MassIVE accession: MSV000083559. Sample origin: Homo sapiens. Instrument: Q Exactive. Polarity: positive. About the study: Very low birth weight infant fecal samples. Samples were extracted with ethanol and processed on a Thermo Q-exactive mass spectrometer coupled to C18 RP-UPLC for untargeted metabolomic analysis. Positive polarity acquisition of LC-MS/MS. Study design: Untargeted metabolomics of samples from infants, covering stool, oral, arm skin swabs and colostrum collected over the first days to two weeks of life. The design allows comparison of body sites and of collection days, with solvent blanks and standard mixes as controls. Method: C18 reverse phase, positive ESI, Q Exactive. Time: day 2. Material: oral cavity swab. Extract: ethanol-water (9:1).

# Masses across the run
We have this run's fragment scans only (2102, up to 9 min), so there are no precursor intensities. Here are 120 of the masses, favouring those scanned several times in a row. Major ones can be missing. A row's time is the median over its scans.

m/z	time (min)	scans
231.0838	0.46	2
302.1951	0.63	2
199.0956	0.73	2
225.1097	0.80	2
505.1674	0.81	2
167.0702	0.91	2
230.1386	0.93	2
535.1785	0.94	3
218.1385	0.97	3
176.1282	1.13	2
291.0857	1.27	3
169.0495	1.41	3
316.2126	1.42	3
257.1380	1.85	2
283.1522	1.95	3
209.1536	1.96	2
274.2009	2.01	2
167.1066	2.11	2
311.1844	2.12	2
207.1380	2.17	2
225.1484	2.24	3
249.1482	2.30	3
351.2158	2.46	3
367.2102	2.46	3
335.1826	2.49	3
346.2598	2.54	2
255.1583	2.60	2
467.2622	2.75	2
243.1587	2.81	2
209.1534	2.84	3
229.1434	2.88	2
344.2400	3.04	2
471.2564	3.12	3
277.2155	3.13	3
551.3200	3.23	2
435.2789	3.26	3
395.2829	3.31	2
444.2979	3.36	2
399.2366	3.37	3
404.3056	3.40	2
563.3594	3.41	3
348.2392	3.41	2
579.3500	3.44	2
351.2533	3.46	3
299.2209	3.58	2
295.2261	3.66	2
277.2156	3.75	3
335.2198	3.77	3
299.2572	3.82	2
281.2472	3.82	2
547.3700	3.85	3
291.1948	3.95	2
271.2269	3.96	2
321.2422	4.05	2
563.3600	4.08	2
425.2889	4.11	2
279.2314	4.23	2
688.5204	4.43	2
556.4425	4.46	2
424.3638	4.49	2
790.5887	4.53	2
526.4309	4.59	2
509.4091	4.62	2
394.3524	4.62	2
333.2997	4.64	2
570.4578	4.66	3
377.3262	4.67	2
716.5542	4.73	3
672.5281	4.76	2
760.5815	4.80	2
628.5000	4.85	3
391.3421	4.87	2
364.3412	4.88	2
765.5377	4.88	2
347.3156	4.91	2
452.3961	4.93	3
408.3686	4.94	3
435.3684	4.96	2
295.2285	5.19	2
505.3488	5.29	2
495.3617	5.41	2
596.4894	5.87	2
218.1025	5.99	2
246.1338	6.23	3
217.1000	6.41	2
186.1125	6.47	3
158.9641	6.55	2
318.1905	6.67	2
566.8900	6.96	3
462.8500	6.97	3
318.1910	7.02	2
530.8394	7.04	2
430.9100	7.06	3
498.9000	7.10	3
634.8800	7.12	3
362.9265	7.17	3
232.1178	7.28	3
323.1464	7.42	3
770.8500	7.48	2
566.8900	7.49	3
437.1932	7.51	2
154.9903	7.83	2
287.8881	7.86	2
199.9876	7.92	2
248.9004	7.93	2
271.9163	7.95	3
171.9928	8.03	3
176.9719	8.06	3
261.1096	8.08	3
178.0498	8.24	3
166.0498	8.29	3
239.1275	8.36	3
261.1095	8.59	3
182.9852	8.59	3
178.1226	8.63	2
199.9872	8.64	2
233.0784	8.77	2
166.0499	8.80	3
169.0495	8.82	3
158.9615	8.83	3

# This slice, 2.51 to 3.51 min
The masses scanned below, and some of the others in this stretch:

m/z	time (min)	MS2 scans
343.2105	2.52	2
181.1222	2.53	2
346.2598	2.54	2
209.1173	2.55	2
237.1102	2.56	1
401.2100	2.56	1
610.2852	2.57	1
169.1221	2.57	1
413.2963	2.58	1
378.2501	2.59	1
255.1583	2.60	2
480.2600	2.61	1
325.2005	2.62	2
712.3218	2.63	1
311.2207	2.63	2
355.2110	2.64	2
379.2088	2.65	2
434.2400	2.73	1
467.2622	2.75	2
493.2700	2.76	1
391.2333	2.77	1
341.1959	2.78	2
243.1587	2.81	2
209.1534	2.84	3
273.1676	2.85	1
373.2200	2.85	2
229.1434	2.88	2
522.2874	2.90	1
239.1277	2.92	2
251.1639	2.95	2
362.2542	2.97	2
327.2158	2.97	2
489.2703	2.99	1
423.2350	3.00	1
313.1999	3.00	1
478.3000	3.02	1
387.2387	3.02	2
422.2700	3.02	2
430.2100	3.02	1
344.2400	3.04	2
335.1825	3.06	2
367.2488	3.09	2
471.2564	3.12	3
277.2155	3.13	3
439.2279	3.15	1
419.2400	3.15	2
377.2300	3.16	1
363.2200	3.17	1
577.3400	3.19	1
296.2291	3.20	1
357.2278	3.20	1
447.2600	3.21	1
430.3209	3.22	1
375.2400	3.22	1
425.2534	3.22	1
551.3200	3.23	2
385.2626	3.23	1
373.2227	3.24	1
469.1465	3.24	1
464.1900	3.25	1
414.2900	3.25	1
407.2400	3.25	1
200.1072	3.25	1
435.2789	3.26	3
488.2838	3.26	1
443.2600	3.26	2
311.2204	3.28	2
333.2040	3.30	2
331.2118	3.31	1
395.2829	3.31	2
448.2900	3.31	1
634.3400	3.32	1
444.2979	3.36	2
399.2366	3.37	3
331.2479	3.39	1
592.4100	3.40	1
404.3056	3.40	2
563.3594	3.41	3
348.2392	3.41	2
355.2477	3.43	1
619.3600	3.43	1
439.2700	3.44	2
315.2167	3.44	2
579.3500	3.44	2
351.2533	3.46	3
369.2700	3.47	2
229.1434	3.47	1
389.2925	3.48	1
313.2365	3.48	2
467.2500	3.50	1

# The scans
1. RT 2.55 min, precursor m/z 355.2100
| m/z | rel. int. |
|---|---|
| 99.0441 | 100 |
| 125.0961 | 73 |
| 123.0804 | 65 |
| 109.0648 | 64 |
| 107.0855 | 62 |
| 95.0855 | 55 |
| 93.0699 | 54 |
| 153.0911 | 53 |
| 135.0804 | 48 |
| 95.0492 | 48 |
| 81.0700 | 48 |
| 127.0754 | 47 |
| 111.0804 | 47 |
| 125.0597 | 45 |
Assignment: Ion formula probably C19H31O6+. A better scan would help confirm this. Estimated probability 0.77.
Fragment ions:
  81.0700: C6H9+
  93.0699: C7H9+
  95.0492: C6H7O+
  95.0855: C7H11+
  99.0441: C5H7O2+
  107.0855: C8H11+
  109.0648: C7H9O+
  111.0804: C7H11O+
  125.0597: C7H9O2+
  127.0754: C7H11O2+
  153.0911: C9H13O2+

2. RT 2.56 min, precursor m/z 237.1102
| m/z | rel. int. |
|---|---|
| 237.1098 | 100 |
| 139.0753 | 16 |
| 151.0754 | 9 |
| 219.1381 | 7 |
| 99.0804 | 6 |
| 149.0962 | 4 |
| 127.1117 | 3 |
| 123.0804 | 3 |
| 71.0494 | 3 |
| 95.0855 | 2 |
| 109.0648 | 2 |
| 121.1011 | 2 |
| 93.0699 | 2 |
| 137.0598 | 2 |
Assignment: Fragments with one fitting formula: 95.0855 C7H11+, 93.0699 C7H9+. Formula: undetermined. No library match.

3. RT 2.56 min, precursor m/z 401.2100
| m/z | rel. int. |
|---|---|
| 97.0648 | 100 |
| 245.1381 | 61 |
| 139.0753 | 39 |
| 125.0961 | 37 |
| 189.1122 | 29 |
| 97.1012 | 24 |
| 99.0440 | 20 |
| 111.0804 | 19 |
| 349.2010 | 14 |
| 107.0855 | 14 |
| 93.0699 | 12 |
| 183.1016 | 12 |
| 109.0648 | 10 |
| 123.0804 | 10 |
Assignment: Fragments with one fitting formula: 107.0855 C8H11+, 97.1012 C7H13+, 93.0699 C7H9+. Candidate ion formulas, none certain: C19H33N2O5S+ 0.17. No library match.

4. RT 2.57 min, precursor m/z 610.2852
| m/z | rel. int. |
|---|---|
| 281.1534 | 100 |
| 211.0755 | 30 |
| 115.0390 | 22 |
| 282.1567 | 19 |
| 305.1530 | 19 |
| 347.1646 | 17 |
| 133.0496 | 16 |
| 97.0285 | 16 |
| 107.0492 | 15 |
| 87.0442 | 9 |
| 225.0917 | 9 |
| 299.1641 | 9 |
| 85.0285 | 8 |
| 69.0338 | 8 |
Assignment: Tentatively Aceroside III, OCC1(O)COC(OCC2OC(OC3CCCCc4ccc(O)c(c4)Oc4ccc(cc4)CC3)C(O)C(O)C2O)C1O or a related isomer (C30H40O12, [M+NH4]+). Estimated probability 0.52.
Candidates for C30H40O12 [M+NH4]+, with the chance of each:
  Aceroside III, OCC1(O)COC(OCC2OC(OC3CCCCc4ccc(O)c(c4)Oc4ccc(cc4)CC3)C(O)C(O)C2O)C1O, p=0.34
  OCC1(O)COC(OCC2OC(OC3CCCCc4ccc(O)c(c4)Oc4cccc(c4)CC3)C(O)C(O)C2O)C1O, p=0.13
  none of these, p=0.53
Fragment ions:
  69.0338: C4H5O+
  85.0285: C4H5O2+
  87.0442: C4H7O2+
  97.0285: C5H5O2+
  107.0492: C7H7O+
  115.0390: C5H7O3+
  133.0496: C5H9O4+
  211.0755: C14H11O2+
  225.0917: C15H13O2+
  281.1534: C19H21O2+
  299.1641: C19H23O3+
  305.1530: C21H21O2+

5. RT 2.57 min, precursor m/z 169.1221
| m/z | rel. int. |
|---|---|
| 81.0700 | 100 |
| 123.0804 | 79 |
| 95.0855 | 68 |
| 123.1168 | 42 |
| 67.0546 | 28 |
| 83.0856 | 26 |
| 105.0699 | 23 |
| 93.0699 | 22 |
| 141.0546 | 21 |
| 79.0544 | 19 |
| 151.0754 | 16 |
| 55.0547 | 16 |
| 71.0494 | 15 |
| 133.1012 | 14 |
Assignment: Ion formula C10H17O2+; adduct and structure open. Estimated probability 1.00.
Fragment ions:
  55.0547: C4H7+
  67.0546: C5H7+
  71.0494: C4H7O+ loss of C6H10O
  79.0544: C6H7+ loss of C4H10O2
  81.0700: C6H9+ loss of C4H8O2
  83.0856: C6H11+ loss of C4H6O2
  93.0699: C7H9+ loss of C3H8O2
  95.0855: C7H11+ loss of C3H6O2
  105.0699: C8H9+
  123.1168: C9H15+ loss of CH2O2

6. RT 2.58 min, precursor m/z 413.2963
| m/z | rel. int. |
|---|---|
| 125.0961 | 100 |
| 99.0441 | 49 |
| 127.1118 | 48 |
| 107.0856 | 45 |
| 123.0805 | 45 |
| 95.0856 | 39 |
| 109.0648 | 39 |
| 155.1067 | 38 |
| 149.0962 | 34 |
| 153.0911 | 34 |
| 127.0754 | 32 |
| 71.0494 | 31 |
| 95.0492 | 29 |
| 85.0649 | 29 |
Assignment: Fragments with one fitting formula: 107.0856 C8H11+, 95.0856 C7H11+. Formula: undetermined. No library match.

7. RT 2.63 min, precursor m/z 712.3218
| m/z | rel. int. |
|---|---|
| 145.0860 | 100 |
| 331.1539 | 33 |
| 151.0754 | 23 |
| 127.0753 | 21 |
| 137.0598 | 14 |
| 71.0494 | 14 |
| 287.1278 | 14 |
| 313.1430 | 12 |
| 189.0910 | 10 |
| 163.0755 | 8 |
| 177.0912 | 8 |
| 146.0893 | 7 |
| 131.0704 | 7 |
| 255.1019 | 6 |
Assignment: Ion formula probably C34H50NO15+. Estimated probability 0.77.
Fragment ions:
  71.0494: C4H7O+
  127.0753: C7H11O2+
  131.0704: C6H11O3+
  137.0598: C8H9O2+
  145.0860: C7H13O3+
  151.0754: C9H11O2+
  163.0755: C10H11O2+
  177.0912: C11H13O2+
  189.0910: C12H13O2+
  255.1019: C16H15O3+
  287.1278: C17H19O4+
  313.1430: C19H21O4+
  331.1539: C19H23O5+

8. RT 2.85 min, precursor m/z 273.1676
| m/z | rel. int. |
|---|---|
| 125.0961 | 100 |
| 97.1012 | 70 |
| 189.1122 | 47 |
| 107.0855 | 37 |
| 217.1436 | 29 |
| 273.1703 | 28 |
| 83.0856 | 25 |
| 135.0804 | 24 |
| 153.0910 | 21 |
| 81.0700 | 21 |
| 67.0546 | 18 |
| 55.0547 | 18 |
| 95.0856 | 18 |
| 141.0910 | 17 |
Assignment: Likely formula C14H24O5 ([M+H]+, ion C14H25O5+). Estimated probability 0.82.
Fragment ions:
  55.0547: C4H7+
  67.0546: C5H7+
  81.0700: C6H9+
  83.0856: C6H11+
  95.0856: C7H11+
  97.1012: C7H13+
  107.0855: C8H11+
  141.0910: C8H13O2+
  153.0910: C9H13O2+
  189.1122: C9H17O4+ loss of C5H8O
  217.1436: C11H21O4+ loss of C3H4O
  273.1703: C14H25O5+ (precursor)

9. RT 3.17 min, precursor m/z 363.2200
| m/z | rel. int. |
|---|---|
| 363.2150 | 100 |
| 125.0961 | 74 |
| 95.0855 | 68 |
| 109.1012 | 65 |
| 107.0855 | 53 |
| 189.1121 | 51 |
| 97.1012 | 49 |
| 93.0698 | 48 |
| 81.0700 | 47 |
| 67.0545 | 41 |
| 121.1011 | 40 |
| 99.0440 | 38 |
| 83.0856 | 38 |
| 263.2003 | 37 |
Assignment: Fragments with one fitting formula: 109.1012 C8H13+, 107.0855 C8H11+, 97.1012 C7H13+, 95.0855 C7H11+, 93.0698 C7H9+, 83.0856 C6H11+, 81.0700 C6H9+, 67.0545 C5H7+. Candidate ion formulas, none certain: C18H35O5S+ 0.21. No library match.

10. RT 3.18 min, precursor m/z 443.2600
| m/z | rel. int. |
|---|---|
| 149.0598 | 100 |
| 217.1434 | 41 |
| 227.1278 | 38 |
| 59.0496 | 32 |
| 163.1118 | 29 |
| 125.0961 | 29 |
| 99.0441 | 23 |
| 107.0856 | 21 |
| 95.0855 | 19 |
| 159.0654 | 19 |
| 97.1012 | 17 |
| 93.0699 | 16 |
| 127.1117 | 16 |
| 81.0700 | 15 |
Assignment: Ion formula probably C23H39O8+. This ion alone may not settle the call. Estimated probability 0.70.
Fragment ions:
  59.0496: C3H7O+
  81.0700: C6H9+
  93.0699: C7H9+
  95.0855: C7H11+
  97.1012: C7H13+
  99.0441: C5H7O2+
  107.0856: C8H11+
  127.1117: C8H15O+
  149.0598: C9H9O2+
  159.0654: C7H11O4+
  163.1118: C11H15O+
  217.1434: C11H21O4+
  227.1278: C12H19O4+

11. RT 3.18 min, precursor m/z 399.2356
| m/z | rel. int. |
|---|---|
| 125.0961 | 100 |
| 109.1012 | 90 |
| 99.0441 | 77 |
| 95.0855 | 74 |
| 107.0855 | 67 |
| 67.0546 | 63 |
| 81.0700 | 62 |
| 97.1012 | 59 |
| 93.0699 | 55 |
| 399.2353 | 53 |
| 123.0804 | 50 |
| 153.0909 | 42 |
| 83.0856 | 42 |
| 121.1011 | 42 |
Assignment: Ion formula probably C21H35O7+. Estimated probability 0.72.
Fragment ions:
  67.0546: C5H7+
  81.0700: C6H9+
  83.0856: C6H11+
  93.0699: C7H9+
  95.0855: C7H11+
  97.1012: C7H13+
  99.0441: C5H7O2+
  107.0855: C8H11+
  109.1012: C8H13+
  153.0909: C9H13O2+
  399.2353: C21H35O7+ (precursor)

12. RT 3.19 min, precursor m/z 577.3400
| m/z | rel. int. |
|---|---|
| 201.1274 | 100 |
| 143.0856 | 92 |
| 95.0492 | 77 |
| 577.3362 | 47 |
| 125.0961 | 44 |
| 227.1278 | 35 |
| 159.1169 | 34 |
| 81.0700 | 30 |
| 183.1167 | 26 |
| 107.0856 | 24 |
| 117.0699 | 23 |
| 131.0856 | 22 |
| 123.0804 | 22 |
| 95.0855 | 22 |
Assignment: Ion formula probably C32H49O9+. A better scan would help confirm this. Estimated probability 0.80.
Fragment ions:
  81.0700: C6H9+
  95.0492: C6H7O+
  95.0855: C7H11+
  107.0856: C8H11+
  117.0699: C9H9+
  131.0856: C10H11+
  143.0856: C11H11+
  159.1169: C12H15+
  183.1167: C14H15+
  201.1274: C14H17O+
  227.1278: C12H19O4+
  577.3362: C32H49O9+ (precursor)

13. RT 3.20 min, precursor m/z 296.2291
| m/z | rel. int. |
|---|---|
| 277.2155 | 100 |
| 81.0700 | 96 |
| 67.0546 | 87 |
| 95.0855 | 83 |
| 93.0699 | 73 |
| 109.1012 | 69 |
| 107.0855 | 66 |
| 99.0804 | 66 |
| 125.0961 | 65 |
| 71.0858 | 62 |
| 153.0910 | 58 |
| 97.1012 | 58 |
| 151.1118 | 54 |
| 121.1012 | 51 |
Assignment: Ion formula probably C18H31O3+. What was isolated is the M+1 isotope of that ion. Estimated probability 0.87.

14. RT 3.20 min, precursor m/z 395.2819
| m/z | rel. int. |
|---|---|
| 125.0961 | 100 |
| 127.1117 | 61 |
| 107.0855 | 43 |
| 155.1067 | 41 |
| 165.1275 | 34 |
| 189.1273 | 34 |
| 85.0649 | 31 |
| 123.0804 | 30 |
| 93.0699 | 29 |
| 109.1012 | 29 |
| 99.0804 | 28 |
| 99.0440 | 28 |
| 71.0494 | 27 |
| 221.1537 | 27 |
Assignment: Fragments with one fitting formula: 109.1012 C8H13+, 107.0855 C8H11+, 93.0699 C7H9+. Candidate ion formulas, none certain: C20H43O5S+ 0.16; C22H40N2O2P+ 0.10. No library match.

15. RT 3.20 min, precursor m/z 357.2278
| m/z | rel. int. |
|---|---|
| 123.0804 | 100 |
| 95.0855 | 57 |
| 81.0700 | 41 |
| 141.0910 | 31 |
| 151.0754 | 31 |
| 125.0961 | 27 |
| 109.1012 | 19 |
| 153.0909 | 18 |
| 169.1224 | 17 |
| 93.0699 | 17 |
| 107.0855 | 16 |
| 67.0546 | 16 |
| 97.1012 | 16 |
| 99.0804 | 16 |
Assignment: Ion formula probably C19H33O6+. This ion alone may not settle the call. Estimated probability 0.69.
Fragment ions:
  67.0546: C5H7+
  81.0700: C6H9+
  93.0699: C7H9+
  95.0855: C7H11+
  97.1012: C7H13+
  99.0804: C6H11O+
  107.0855: C8H11+
  109.1012: C8H13+
  141.0910: C8H13O2+
  151.0754: C9H11O2+
  153.0909: C9H13O2+
  169.1224: C10H17O2+

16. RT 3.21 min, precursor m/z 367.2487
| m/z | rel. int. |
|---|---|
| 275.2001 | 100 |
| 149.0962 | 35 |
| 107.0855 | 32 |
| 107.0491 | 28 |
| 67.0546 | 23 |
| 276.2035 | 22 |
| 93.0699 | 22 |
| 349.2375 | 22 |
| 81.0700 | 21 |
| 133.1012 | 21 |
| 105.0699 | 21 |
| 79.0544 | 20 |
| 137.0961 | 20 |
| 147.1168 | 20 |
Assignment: A weak lead: MG 18:4;O, C21H34O5, [M+H]+. Estimated probability 0.68.
Fragment ions:
  67.0546: C5H7+
  79.0544: C6H7+
  81.0700: C6H9+
  93.0699: C7H9+
  105.0699: C8H9+
  107.0491: C7H7O+
  107.0855: C8H11+
  137.0961: C9H13O+
  147.1168: C11H15+
  149.0962: C10H13O+
  275.2001: C18H27O2+ loss of C3H8O3
  349.2375: C21H33O4+ loss of H2O

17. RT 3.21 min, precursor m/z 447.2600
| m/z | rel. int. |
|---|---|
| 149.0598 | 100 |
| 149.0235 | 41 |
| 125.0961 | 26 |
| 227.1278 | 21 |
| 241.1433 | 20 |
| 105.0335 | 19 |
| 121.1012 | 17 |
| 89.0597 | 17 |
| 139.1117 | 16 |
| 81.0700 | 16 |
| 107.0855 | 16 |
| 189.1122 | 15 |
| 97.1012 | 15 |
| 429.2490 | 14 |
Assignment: Ion formula probably C22H39O9+. This ion alone may not settle the call. Estimated probability 0.67.
Fragment ions:
  81.0700: C6H9+
  89.0597: C4H9O2+
  97.1012: C7H13+
  105.0335: C7H5O+
  107.0855: C8H11+
  139.1117: C9H15O+
  149.0235: C8H5O3+
  149.0598: C9H9O2+
  189.1122: C9H17O4+
  227.1278: C12H19O4+
  241.1433: C13H21O4+
  429.2490: C22H37O8+ loss of H2O

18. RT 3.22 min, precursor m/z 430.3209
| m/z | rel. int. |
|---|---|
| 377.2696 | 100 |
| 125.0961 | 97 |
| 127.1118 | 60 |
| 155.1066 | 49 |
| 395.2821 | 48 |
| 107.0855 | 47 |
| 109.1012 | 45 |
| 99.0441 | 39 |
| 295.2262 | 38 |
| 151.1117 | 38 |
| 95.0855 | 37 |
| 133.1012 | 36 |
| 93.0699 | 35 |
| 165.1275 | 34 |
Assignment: Fragments with one fitting formula: 109.1012 C8H13+, 107.0855 C8H11+, 95.0855 C7H11+, 93.0699 C7H9+. Formula: undetermined. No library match.

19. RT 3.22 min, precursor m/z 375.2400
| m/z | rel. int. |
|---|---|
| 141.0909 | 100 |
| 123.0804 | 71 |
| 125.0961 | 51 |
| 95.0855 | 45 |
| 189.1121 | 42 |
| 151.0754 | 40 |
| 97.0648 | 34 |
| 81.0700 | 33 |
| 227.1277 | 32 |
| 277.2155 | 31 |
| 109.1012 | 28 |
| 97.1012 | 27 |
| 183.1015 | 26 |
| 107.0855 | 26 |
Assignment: Fragments with one fitting formula: 109.1012 C8H13+, 107.0855 C8H11+, 97.1012 C7H13+, 95.0855 C7H11+, 81.0700 C6H9+. Candidate ion formulas, none certain: C19H35O7+ 0.26. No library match.

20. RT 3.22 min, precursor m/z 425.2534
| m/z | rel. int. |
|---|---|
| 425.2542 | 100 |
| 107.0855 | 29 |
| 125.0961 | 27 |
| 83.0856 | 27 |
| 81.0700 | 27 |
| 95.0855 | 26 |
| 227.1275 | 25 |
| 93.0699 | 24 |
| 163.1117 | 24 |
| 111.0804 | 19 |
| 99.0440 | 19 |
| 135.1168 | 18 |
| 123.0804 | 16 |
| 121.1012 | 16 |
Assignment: Ion formula probably C21H38NaO7+. A better scan would help confirm this. Estimated probability 0.65.
Fragment ions:
  81.0700: C6H9+
  83.0856: C6H11+
  93.0699: C7H9+
  95.0855: C7H11+
  99.0440: C5H7O2+
  107.0855: C8H11+
  111.0804: C7H11O+
  135.1168: C10H15+
  163.1117: C11H15O+
  227.1275: C12H19O4+
  425.2542: C21H38NaO7+ (precursor)

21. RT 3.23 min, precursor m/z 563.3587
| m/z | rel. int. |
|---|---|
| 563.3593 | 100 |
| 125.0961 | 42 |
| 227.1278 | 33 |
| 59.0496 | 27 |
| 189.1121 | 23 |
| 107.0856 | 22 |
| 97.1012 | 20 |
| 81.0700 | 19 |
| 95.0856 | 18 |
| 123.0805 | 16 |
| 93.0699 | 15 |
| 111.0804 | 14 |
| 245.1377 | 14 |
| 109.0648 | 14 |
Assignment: Fragments with one fitting formula: 107.0856 C8H11+, 97.1012 C7H13+, 95.0856 C7H11+, 93.0699 C7H9+, 81.0700 C6H9+, 59.0496 C3H7O+. Candidate ion formulas, none certain: C32H51O8+ 0.36. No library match.

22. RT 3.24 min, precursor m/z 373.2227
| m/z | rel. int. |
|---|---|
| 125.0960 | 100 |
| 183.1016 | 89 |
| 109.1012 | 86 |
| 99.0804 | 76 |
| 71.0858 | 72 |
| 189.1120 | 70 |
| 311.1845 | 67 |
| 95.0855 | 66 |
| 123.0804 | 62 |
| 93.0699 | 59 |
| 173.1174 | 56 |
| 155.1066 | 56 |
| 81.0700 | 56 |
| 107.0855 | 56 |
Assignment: Likely formula C19H32O7 ([M+H]+, ion C19H33O7+). Estimated probability 0.87.
Fragment ions:
  71.0858: C5H11+
  81.0700: C6H9+
  93.0699: C7H9+
  95.0855: C7H11+
  99.0804: C6H11O+
  107.0855: C8H11+
  109.1012: C8H13+
  155.1066: C9H15O2+
  173.1174: C9H17O3+
  183.1016: C10H15O3+
  189.1120: C9H17O4+
  311.1845: C17H27O5+ loss of C2H6O2

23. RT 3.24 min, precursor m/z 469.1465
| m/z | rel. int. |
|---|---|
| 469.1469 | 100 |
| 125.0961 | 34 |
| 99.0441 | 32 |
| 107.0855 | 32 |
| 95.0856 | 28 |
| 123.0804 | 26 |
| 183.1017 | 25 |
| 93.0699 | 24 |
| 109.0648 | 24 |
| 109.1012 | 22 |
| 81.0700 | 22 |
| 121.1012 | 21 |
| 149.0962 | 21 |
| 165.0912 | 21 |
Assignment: Ion formula probably C23H26NaO9+. This ion alone may not settle the call. Estimated probability 0.61.
Fragment ions:
  81.0700: C6H9+
  93.0699: C7H9+
  95.0856: C7H11+
  99.0441: C5H7O2+
  107.0855: C8H11+
  109.0648: C7H9O+
  109.1012: C8H13+
  149.0962: C10H13O+
  165.0912: C10H13O2+
  183.1017: C10H15O3+
  469.1469: C23H26NaO9+ (precursor)

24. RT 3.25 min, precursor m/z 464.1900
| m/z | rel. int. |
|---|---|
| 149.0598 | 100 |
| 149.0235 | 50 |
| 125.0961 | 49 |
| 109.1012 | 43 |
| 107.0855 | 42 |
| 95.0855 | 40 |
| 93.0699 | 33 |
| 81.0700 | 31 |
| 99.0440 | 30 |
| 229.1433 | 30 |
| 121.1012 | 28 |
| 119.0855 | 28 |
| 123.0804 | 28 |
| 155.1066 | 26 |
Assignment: Fragments with one fitting formula: 119.0855 C9H11+, 109.1012 C8H13+, 107.0855 C8H11+, 95.0855 C7H11+, 93.0699 C7H9+, 81.0700 C6H9+. Candidate ion formulas, none certain: C23H30NO9+ 0.25. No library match. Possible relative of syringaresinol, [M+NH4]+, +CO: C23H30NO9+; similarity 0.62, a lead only.

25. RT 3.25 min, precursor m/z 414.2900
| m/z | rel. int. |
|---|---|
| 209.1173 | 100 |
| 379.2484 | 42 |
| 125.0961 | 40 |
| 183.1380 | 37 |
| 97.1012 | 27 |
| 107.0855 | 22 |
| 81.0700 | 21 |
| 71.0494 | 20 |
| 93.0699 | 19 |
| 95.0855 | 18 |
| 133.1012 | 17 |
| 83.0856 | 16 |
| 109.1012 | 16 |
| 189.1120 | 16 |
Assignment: Fragments with one fitting formula: 109.1012 C8H13+, 107.0855 C8H11+, 97.1012 C7H13+, 95.0855 C7H11+, 93.0699 C7H9+, 83.0856 C6H11+, 81.0700 C6H9+. Formula: undetermined. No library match.

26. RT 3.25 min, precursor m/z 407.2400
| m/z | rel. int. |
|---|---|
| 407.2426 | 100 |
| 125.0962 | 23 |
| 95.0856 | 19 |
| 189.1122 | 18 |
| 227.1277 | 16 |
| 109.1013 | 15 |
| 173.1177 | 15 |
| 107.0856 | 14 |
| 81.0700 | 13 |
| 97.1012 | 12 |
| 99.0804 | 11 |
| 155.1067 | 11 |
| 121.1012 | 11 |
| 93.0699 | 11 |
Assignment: Ion formula probably C21H36NaO6+. This ion alone may not settle the call. Estimated probability 0.55.
Fragment ions:
  81.0700: C6H9+
  93.0699: C7H9+
  95.0856: C7H11+
  97.1012: C7H13+
  99.0804: C6H11O+
  107.0856: C8H11+
  109.1013: C8H13+
  155.1067: C9H15O2+
  173.1177: C9H17O3+
  189.1122: C9H17O4+
  227.1277: C12H19O4+
  407.2426: C21H36NaO6+ (precursor)

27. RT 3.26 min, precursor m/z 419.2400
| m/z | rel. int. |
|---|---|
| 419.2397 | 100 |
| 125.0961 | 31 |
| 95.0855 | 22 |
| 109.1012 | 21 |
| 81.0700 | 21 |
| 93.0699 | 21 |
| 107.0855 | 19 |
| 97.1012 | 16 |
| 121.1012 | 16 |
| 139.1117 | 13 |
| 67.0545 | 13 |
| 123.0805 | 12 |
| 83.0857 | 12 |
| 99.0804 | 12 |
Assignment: Ion formula C22H36NaO6+; adduct and structure open. This ion alone may not settle the call. Estimated probability 0.91.
Fragment ions:
  67.0545: C5H7+
  81.0700: C6H9+
  83.0857: C6H11+
  93.0699: C7H9+
  95.0855: C7H11+
  97.1012: C7H13+
  99.0804: C6H11O+
  107.0855: C8H11+
  109.1012: C8H13+
  139.1117: C9H15O+
  419.2397: C22H36NaO6+ (precursor)

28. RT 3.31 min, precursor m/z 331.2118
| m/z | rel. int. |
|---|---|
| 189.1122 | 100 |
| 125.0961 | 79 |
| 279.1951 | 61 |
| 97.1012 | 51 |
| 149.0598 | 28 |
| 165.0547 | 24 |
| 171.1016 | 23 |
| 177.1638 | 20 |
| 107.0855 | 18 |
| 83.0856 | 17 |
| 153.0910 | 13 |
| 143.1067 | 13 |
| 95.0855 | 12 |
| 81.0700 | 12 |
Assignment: Likely formula C17H30O6 ([M+H]+, ion C17H31O6+). Estimated probability 0.93.
Candidates for C17H30O6 [M+H]+, with the chance of each:
  O=C(O)CCCCCCCOC(=O)CCCCCCCC(=O)O (in silico), p=0.10
  none of these, p=0.90
Fragment ions:
  81.0700: C6H9+
  83.0856: C6H11+
  95.0855: C7H11+
  97.1012: C7H13+
  107.0855: C8H11+
  143.1067: C8H15O2+
  149.0598: C9H9O2+
  153.0910: C9H13O2+
  165.0547: C9H9O3+
  171.1016: C9H15O3+
  177.1638: C13H21+
  189.1122: C9H17O4+

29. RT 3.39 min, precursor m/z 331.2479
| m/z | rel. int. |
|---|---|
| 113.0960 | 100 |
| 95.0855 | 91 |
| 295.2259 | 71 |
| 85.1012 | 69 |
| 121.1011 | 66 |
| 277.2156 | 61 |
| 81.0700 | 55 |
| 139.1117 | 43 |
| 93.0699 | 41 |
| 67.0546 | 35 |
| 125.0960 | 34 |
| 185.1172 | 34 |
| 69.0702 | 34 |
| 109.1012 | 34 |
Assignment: Likely formula C18H34O5 ([M+H]+, ion C18H35O5+). Estimated probability 0.95.
Fragment ions:
  67.0546: C5H7+
  69.0702: C5H9+
  81.0700: C6H9+
  85.1012: C6H13+
  93.0699: C7H9+
  95.0855: C7H11+
  109.1012: C8H13+
  113.0960: C7H13O+
  139.1117: C9H15O+
  185.1172: C10H17O3+
  277.2156: C18H29O2+ loss of 3 H2O
  295.2259: C18H31O3+ loss of 2 H2O

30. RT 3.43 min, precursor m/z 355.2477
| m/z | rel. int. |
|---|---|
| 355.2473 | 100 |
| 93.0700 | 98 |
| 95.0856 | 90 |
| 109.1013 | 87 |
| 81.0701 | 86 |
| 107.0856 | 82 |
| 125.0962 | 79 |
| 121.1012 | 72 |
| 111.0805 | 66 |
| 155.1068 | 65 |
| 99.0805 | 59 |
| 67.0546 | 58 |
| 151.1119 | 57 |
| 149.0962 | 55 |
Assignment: Ion formula probably C20H35O5+. Estimated probability 0.72.
Fragment ions:
  67.0546: C5H7+
  81.0701: C6H9+
  93.0700: C7H9+
  95.0856: C7H11+
  99.0805: C6H11O+
  107.0856: C8H11+
  109.1013: C8H13+
  111.0805: C7H11O+
  149.0962: C10H13O+
  151.1119: C10H15O+
  155.1068: C9H15O2+
  355.2473: C20H35O5+ (precursor)

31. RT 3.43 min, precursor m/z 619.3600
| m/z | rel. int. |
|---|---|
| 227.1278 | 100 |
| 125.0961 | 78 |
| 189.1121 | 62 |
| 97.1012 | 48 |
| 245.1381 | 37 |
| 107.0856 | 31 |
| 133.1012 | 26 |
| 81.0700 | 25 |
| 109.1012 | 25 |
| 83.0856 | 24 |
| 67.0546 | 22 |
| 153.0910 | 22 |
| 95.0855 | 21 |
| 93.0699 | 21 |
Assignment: Fragments with one fitting formula: 109.1012 C8H13+, 107.0856 C8H11+, 97.1012 C7H13+, 95.0855 C7H11+, 93.0699 C7H9+, 83.0856 C6H11+, 81.0700 C6H9+, 67.0546 C5H7+. Candidate ion formulas, none certain: C31H56O10P+ 0.15; C38H51O7+ 0.13. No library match.

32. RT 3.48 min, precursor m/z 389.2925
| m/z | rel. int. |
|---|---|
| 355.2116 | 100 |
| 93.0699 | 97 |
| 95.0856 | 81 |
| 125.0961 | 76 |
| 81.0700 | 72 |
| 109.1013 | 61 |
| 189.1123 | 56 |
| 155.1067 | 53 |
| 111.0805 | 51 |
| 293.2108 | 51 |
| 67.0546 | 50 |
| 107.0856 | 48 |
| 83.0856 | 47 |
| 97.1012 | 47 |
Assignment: Ion formula C21H41O6+; adduct and structure open. Estimated probability 0.93.
Fragment ions:
  67.0546: C5H7+
  81.0700: C6H9+
  83.0856: C6H11+
  93.0699: C7H9+
  95.0856: C7H11+
  97.1012: C7H13+
  107.0856: C8H11+
  109.1013: C8H13+
  111.0805: C7H11O+
  155.1067: C9H15O2+
  189.1123: C9H17O4+
  293.2108: C18H29O3+

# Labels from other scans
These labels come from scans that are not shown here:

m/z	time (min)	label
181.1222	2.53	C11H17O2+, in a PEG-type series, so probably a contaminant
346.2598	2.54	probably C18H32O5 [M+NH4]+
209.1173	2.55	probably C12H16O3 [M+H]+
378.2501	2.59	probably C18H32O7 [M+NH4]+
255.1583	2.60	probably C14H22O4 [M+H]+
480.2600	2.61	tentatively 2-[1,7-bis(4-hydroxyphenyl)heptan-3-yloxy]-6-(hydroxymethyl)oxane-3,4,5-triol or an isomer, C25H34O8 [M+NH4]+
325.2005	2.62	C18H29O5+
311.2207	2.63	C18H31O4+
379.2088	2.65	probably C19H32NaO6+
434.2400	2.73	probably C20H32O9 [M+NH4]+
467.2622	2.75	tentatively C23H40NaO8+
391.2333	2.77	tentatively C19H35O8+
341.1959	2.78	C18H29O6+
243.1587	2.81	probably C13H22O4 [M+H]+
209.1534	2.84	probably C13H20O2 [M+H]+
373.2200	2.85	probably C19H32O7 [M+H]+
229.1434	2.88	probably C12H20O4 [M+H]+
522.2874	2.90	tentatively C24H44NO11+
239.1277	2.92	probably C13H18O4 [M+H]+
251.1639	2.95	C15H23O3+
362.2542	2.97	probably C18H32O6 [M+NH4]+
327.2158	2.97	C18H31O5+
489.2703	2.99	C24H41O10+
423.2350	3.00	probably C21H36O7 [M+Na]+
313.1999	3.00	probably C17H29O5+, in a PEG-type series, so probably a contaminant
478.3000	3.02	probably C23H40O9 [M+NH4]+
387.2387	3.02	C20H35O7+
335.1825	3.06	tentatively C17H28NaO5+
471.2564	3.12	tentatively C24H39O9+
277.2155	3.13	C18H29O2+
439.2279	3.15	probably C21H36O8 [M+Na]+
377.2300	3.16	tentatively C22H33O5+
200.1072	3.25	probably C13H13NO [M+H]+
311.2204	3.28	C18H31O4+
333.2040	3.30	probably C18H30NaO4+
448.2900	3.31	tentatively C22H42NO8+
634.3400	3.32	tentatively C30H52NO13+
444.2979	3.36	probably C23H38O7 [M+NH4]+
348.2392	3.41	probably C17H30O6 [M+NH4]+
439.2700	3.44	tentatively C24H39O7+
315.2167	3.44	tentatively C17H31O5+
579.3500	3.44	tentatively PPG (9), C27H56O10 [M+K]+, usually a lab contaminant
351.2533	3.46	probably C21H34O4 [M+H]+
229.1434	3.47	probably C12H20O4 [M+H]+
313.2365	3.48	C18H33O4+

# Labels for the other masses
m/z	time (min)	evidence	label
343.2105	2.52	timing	probably [M+H-H2O]+ of the molecule that gives 378.2501 (C18H32O7)
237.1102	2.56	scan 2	unknown
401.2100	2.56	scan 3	unknown
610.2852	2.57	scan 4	tentatively Aceroside III or an isomer, C30H40O12 [M+NH4]+
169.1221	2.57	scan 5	C10H17O2+
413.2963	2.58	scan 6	unknown
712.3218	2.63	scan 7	tentatively C34H50NO15+
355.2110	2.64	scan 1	tentatively C19H31O6+
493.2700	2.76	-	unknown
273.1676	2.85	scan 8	probably C14H24O5 [M+H]+
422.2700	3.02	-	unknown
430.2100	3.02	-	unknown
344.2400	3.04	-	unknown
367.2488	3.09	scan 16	tentatively MG 18:4;O, C21H34O5 [M+H]+
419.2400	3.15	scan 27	probably C22H36NaO6+
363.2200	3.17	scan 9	unknown
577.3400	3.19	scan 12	tentatively C32H49O9+
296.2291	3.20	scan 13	perhaps an isotope peak of C18H31O3+
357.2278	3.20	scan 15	tentatively C19H33O6+, in a PEG-type series, so probably a contaminant
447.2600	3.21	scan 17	tentatively C22H39O9+
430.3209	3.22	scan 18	unknown
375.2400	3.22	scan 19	unknown
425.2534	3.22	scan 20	tentatively C21H38NaO7+
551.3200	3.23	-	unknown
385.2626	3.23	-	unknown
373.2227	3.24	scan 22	probably C19H32O7 [M+H]+
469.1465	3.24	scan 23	tentatively C23H26NaO9+
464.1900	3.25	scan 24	unknown
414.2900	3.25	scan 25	unknown
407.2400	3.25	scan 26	tentatively C21H36NaO6+
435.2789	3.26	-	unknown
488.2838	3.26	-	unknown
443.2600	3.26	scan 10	tentatively C23H39O8+
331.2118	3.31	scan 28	probably C17H30O6 [M+H]+
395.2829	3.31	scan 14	unknown
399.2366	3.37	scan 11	tentatively C21H35O7+
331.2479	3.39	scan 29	probably C18H34O5 [M+H]+
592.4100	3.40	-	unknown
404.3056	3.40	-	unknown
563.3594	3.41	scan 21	unknown
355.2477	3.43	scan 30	tentatively C20H35O5+
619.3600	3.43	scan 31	unknown
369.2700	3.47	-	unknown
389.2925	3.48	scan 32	C21H41O6+
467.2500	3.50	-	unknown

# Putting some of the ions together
- At 2.59 min, 2 masses probably come from one molecule, C18H32O7: 378.2501 [M+NH4]+ and 343.2105 [M+H-H2O]+.